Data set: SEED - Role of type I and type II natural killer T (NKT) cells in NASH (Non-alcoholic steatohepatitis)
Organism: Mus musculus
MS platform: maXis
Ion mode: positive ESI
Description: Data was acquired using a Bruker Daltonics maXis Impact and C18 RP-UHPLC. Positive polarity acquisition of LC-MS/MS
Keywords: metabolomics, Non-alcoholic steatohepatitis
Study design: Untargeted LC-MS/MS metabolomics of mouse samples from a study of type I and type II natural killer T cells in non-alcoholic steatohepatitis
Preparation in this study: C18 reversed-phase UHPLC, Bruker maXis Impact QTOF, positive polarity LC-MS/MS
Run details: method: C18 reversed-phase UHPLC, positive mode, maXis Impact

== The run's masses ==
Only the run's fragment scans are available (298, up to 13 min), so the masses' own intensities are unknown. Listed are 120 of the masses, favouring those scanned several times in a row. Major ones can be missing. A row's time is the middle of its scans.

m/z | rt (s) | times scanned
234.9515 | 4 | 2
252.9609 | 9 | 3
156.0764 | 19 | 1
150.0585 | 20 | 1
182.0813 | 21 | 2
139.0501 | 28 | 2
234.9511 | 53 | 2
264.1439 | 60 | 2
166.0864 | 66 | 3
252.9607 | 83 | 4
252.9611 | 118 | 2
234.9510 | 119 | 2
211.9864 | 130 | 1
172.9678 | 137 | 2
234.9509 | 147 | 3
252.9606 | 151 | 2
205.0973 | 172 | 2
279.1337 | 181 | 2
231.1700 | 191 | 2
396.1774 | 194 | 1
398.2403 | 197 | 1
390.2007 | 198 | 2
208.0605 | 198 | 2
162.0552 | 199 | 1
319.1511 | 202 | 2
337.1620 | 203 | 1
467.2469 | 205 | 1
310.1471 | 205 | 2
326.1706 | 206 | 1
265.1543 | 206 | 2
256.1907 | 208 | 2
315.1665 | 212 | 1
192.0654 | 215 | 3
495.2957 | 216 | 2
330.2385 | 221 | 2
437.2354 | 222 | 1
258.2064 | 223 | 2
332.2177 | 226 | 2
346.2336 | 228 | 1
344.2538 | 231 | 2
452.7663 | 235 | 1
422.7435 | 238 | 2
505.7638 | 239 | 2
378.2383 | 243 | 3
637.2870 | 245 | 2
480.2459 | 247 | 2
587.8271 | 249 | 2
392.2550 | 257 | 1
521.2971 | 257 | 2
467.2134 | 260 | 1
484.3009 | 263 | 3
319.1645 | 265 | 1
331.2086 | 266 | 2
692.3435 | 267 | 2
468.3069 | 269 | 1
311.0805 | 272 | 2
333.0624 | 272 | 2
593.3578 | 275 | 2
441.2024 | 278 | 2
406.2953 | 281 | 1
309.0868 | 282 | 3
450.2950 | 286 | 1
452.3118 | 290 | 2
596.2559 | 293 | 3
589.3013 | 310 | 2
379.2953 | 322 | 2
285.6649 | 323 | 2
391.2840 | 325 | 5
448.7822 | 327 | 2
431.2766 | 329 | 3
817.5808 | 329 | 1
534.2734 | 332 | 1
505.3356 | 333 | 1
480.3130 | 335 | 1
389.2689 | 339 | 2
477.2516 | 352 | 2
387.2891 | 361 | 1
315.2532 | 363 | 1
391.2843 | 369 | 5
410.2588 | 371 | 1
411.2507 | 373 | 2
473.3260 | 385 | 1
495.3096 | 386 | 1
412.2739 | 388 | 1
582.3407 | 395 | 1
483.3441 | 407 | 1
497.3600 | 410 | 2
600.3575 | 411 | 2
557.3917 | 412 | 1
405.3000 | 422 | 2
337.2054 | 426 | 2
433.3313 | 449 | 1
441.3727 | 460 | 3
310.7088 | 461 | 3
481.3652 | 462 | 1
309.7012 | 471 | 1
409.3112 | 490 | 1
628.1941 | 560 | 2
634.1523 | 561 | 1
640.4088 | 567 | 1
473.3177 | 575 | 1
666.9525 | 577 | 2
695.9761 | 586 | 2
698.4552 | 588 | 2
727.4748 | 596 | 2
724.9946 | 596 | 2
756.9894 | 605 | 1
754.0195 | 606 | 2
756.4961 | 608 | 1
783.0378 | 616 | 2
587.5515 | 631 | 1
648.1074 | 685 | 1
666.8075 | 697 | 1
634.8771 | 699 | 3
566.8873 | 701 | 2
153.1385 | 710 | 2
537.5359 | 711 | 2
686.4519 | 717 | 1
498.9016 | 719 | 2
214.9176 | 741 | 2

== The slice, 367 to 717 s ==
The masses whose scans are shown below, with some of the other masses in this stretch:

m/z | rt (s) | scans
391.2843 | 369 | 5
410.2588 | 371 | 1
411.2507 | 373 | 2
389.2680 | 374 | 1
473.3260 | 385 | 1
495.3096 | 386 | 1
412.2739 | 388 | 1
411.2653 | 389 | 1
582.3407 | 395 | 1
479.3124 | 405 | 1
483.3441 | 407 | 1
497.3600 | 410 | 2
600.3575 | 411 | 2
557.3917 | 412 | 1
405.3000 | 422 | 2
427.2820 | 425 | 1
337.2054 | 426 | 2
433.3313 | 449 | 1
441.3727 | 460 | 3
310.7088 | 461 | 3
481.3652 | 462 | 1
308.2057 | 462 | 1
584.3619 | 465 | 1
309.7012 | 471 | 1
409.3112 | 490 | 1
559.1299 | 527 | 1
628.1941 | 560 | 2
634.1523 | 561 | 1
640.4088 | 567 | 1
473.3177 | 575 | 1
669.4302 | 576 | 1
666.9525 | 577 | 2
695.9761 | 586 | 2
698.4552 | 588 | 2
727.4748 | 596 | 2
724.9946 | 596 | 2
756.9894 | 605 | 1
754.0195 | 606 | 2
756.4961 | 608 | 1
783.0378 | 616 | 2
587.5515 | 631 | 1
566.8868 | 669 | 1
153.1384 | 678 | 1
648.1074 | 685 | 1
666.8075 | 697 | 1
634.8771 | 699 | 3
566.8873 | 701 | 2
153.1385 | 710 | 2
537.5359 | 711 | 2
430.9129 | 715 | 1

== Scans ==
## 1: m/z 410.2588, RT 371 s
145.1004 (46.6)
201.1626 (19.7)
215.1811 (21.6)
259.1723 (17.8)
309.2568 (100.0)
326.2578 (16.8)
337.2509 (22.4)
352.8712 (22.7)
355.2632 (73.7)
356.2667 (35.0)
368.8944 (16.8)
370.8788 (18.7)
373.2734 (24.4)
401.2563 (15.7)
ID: By mass alone: 145.1004 C11H13+. No confident formula. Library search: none.

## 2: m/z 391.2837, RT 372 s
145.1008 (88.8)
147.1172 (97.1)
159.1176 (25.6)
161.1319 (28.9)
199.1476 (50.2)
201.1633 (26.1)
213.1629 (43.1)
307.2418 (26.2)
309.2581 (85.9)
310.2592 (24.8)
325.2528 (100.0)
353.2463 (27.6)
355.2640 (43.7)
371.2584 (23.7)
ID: Neutral losses: 2 H2O to 355.2640. [M+H]+ of C24H38O4; best candidate, uncertain: 12-Ketolithocholic acid, CC(CCC(=O)O)C1CCC2C3CCC4CC(O)CCC4(C)C3CC(=O)C12C. Confidence 0.52.
Possible structures for C24H38O4 [M+H]+ (probability):
12-Ketolithocholic acid, CC(CCC(=O)O)C1CCC2C3CCC4CC(O)CCC4(C)C3CC(=O)C12C 0.52
7beta-Hydroxy-12-oxo-5beta-cholan-24-oic Acid, CC(CCC(=O)O)C1CCC2C3C(O)CC4CCCCC4(C)C3CC(=O)C12C 0.04
none of these 0.44

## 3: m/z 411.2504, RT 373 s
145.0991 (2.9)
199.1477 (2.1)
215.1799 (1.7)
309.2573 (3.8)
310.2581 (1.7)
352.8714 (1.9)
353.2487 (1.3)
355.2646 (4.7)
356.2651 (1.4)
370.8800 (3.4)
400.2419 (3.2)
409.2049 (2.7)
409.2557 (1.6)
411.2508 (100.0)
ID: Assigned ions: 309.2573 C23H33+, 199.1477 C15H19+. Ion C24H36NaO4+, likely [M+Na]+ of C24H36O4; structure open.

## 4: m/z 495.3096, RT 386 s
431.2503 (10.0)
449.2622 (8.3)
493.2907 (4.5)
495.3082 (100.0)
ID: Composition C29H44NaO5+; not identified further. This ion alone may not settle the call.

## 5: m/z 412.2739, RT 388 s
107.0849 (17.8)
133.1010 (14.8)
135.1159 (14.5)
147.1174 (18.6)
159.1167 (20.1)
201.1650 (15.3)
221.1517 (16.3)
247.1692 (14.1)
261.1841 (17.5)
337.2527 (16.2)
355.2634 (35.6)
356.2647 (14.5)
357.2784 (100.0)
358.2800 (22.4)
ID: By mass alone: 159.1167 C12H15+, 147.1174 C11H15+, 133.1010 C10H13+, 107.0849 C8H11+. No confident formula. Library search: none.

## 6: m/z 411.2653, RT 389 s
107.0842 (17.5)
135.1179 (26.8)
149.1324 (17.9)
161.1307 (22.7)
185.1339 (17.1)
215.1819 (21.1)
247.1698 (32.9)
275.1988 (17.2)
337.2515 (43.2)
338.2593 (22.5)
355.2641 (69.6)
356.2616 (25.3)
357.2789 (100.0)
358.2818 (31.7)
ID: By mass alone: 149.1324 C11H17+. No confident formula. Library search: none.

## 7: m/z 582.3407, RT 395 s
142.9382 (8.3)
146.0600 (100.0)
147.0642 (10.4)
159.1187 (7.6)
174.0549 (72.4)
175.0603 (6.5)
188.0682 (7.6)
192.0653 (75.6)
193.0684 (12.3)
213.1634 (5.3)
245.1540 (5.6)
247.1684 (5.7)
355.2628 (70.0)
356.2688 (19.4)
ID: Ion C34H48NO7+, likely [M+H]+ of C34H47NO7; structure open. A better scan would help confirm this. Confidence 0.84.
Possible structures for C34H47NO7 [M+H]+ (probability):
CC(CCC(=O)O)C1CCC2C3C(O)CC4CC(OC(=O)CC5C(=O)Nc6ccccc65)CCC4(C)C3CC(O)C12C (in silico) 0.18
none of these 0.82

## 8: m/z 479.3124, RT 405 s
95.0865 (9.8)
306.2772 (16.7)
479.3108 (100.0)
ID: Composition C29H44NaO4+; not identified further. This ion alone may not settle the call.

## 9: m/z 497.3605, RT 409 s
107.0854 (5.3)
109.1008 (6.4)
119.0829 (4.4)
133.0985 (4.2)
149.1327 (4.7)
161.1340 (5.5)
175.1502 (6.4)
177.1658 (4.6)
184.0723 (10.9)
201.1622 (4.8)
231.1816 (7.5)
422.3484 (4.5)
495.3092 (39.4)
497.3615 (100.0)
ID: By mass alone: 149.1327 C11H17+, 109.1008 C8H13+, 107.0854 C8H11+. No confident formula. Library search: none.

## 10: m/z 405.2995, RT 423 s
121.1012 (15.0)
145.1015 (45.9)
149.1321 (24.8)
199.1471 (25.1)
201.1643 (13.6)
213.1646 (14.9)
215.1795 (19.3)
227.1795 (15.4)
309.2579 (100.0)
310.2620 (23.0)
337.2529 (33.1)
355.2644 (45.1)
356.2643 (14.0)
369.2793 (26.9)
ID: [M+H]+, C25H40O4, COC(=O)CCC(C)C1CCC2C3CCC4CC(O)CCC4(C)C3CC(=O)C12C, methyl (3alpha)-3-hydroxy-12-oxocholan-24-oate [level 2]

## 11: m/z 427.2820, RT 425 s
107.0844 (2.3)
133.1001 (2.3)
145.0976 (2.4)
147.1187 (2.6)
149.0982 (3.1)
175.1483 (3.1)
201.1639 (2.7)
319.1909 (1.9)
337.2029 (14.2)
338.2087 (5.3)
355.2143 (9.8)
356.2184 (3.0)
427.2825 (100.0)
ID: Comes out with scan 10, and the two masses fit one molecule, C25H40O4, as [M+H]+ there and [M+Na]+ here. The ion is then C25H40NaO4+.

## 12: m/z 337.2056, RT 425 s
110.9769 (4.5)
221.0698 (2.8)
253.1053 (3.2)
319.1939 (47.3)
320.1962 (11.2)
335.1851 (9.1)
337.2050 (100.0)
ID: Neutral losses: H2O to 319.1939. Ranked ion formulas (unconfirmed): C18H35Cl2O+ 0.10. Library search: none.

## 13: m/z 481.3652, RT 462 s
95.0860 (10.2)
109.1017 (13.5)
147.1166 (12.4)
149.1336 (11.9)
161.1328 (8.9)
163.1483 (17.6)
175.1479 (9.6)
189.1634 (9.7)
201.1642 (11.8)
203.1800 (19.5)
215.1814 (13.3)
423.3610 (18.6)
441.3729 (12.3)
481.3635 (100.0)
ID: Ion C30H50NaO3+, likely [M+Na]+ of C30H50O3; structure open. Confidence 0.85.

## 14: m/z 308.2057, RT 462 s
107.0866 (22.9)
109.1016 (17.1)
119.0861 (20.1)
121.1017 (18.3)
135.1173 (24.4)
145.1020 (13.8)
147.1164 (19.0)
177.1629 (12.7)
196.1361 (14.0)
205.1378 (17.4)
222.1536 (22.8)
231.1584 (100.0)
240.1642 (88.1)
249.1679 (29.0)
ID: By mass alone: 147.1164 C11H15+, 135.1173 C10H15+, 121.1017 C9H13+, 119.0861 C9H11+, 109.1016 C8H13+. No confident formula. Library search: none.

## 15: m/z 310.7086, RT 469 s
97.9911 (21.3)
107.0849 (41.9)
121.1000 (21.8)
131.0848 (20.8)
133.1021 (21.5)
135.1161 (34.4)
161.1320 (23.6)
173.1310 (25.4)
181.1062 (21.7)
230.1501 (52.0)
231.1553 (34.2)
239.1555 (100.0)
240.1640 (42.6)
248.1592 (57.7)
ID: By mass alone: 107.0849 C8H11+. No confident formula. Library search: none.

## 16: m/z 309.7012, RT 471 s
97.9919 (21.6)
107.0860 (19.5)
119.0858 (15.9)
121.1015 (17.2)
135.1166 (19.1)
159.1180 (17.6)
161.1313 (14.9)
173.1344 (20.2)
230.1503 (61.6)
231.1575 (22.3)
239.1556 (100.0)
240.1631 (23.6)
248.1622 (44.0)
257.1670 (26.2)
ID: By mass alone: 107.0860 C8H11+. No confident formula. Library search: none.

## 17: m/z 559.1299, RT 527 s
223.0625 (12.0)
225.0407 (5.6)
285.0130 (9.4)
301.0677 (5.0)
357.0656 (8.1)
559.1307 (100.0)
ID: Reads as siloxane background ion. A better scan would help confirm this. Confidence 0.90.

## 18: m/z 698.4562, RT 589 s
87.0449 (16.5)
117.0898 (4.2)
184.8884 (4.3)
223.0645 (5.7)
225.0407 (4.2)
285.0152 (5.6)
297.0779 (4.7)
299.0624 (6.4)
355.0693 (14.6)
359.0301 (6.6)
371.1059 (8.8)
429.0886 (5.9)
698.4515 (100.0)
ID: Reads as siloxane background ion. Confidence 0.95.

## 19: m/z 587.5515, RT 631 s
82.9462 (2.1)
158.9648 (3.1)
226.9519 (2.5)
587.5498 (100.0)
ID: Best ion formula, uncertain: C36H72N2NaO2+. This ion alone may not settle the call.

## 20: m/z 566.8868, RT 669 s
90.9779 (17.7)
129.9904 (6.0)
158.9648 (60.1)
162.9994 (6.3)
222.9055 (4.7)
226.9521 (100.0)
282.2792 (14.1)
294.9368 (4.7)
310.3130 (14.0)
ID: Reads as salt cluster ion. Confidence 0.80.

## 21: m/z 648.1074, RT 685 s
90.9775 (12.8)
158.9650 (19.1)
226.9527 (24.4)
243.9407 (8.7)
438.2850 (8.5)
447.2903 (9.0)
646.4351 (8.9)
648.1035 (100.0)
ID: Reads as inorganic or metal-containing ion. Confidence 0.80.

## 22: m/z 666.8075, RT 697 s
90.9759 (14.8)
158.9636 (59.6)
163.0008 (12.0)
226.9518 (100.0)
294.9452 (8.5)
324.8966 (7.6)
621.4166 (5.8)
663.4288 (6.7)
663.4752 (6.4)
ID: Reads as inorganic or metal-containing ion. Confidence 0.80.

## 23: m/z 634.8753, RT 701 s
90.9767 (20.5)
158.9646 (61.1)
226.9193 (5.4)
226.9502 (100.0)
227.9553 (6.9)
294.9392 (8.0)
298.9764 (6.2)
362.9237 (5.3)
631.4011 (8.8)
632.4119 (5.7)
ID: Reads as salt cluster ion. Confidence 0.80.

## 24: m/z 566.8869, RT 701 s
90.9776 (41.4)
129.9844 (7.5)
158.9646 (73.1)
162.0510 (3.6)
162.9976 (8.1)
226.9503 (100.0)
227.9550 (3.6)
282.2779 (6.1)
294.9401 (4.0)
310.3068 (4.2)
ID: Reads as salt cluster ion. Confidence 0.80.

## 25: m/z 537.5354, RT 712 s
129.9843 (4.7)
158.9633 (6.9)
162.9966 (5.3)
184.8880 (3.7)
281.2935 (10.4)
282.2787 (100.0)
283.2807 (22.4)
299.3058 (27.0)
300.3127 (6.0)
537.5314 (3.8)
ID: Assigned product ions: 299.3058 C18H39N2O+, 282.2787 C18H36NO+. [M+H]+ of C34H68N2O2; a weak lead is N-[2-(hexadecanoylamino)ethyl]hexadecanamide, CCCCCCCCCCCCCCCC(=O)NCCNC(=O)CCCCCCCCCCCCCCC or something close to it. Confidence 0.67. Class: Fatty Acyls.

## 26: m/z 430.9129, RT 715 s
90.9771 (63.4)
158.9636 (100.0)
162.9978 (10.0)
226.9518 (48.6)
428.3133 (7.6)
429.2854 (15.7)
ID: Reads as salt cluster ion. Confidence 0.84.

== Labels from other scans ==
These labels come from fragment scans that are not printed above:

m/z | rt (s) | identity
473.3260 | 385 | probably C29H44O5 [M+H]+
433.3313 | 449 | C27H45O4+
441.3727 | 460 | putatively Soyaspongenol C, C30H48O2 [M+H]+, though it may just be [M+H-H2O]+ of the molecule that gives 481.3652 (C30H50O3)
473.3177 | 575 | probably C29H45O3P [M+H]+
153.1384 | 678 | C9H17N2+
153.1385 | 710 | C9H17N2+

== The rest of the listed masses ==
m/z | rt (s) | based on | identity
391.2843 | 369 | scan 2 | tentatively 12-Ketolithocholic acid, C24H38O4 [M+H]+
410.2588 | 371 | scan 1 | no label
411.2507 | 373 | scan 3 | probably C24H36O4 [M+Na]+
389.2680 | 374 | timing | probably [M+H]+ of the molecule that gives 411.2507 (C24H36O4)
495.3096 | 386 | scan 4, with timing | probably [M+Na]+ of the molecule that gives 473.3260 (C29H44O5)
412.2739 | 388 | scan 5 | no label
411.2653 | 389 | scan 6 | no label
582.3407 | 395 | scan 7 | probably C34H47NO7 [M+H]+
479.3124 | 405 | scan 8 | probably C29H44NaO4+
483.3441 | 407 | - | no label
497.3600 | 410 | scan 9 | no label
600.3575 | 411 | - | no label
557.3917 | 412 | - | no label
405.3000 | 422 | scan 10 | putatively methyl (3alpha)-3-hydroxy-12-oxocholan-24-oate, C25H40O4 [M+H]+
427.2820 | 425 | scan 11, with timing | probably [M+Na]+ of the molecule that gives 405.3000 (C25H40O4)
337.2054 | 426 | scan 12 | no label
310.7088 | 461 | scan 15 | no label
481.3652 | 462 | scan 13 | probably C30H50O3 [M+Na]+
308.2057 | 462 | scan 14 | no label
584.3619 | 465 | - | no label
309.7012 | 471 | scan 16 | no label
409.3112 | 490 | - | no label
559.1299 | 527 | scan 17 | probably a siloxane background ion
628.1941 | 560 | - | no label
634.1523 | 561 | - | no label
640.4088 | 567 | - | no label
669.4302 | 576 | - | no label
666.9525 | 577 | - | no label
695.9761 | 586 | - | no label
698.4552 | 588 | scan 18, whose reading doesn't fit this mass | no label
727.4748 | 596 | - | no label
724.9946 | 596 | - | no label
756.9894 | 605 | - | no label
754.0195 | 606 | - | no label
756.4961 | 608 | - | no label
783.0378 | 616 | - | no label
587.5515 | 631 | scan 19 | tentatively C36H72N2NaO2+
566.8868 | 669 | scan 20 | probably a salt cluster ion
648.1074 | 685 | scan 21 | probably an inorganic or metal-containing ion
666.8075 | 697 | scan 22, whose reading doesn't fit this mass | no label
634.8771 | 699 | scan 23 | probably a salt cluster ion
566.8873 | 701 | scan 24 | probably a salt cluster ion
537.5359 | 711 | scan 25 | tentatively N-[2-(hexadecanoylamino)ethyl]hexadecanamide or an isomer, C34H68N2O2 [M+H]+, usually a lab contaminant
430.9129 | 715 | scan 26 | probably a salt cluster ion

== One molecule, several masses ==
- At 373 s, 2 masses probably come from one molecule, C24H36O4: 411.2507 [M+Na]+ and 389.2680 [M+H]+.
- At 385 s, 2 masses probably come from one molecule, C29H44O5: 473.3260 [M+H]+ and 495.3096 [M+Na]+.
- At 422 s, 2 masses probably come from one molecule, putatively methyl (3alpha)-3-hydroxy-12-oxocholan-24-oate (C25H40O4): 405.3000 [M+H]+ and 427.2820 [M+Na]+.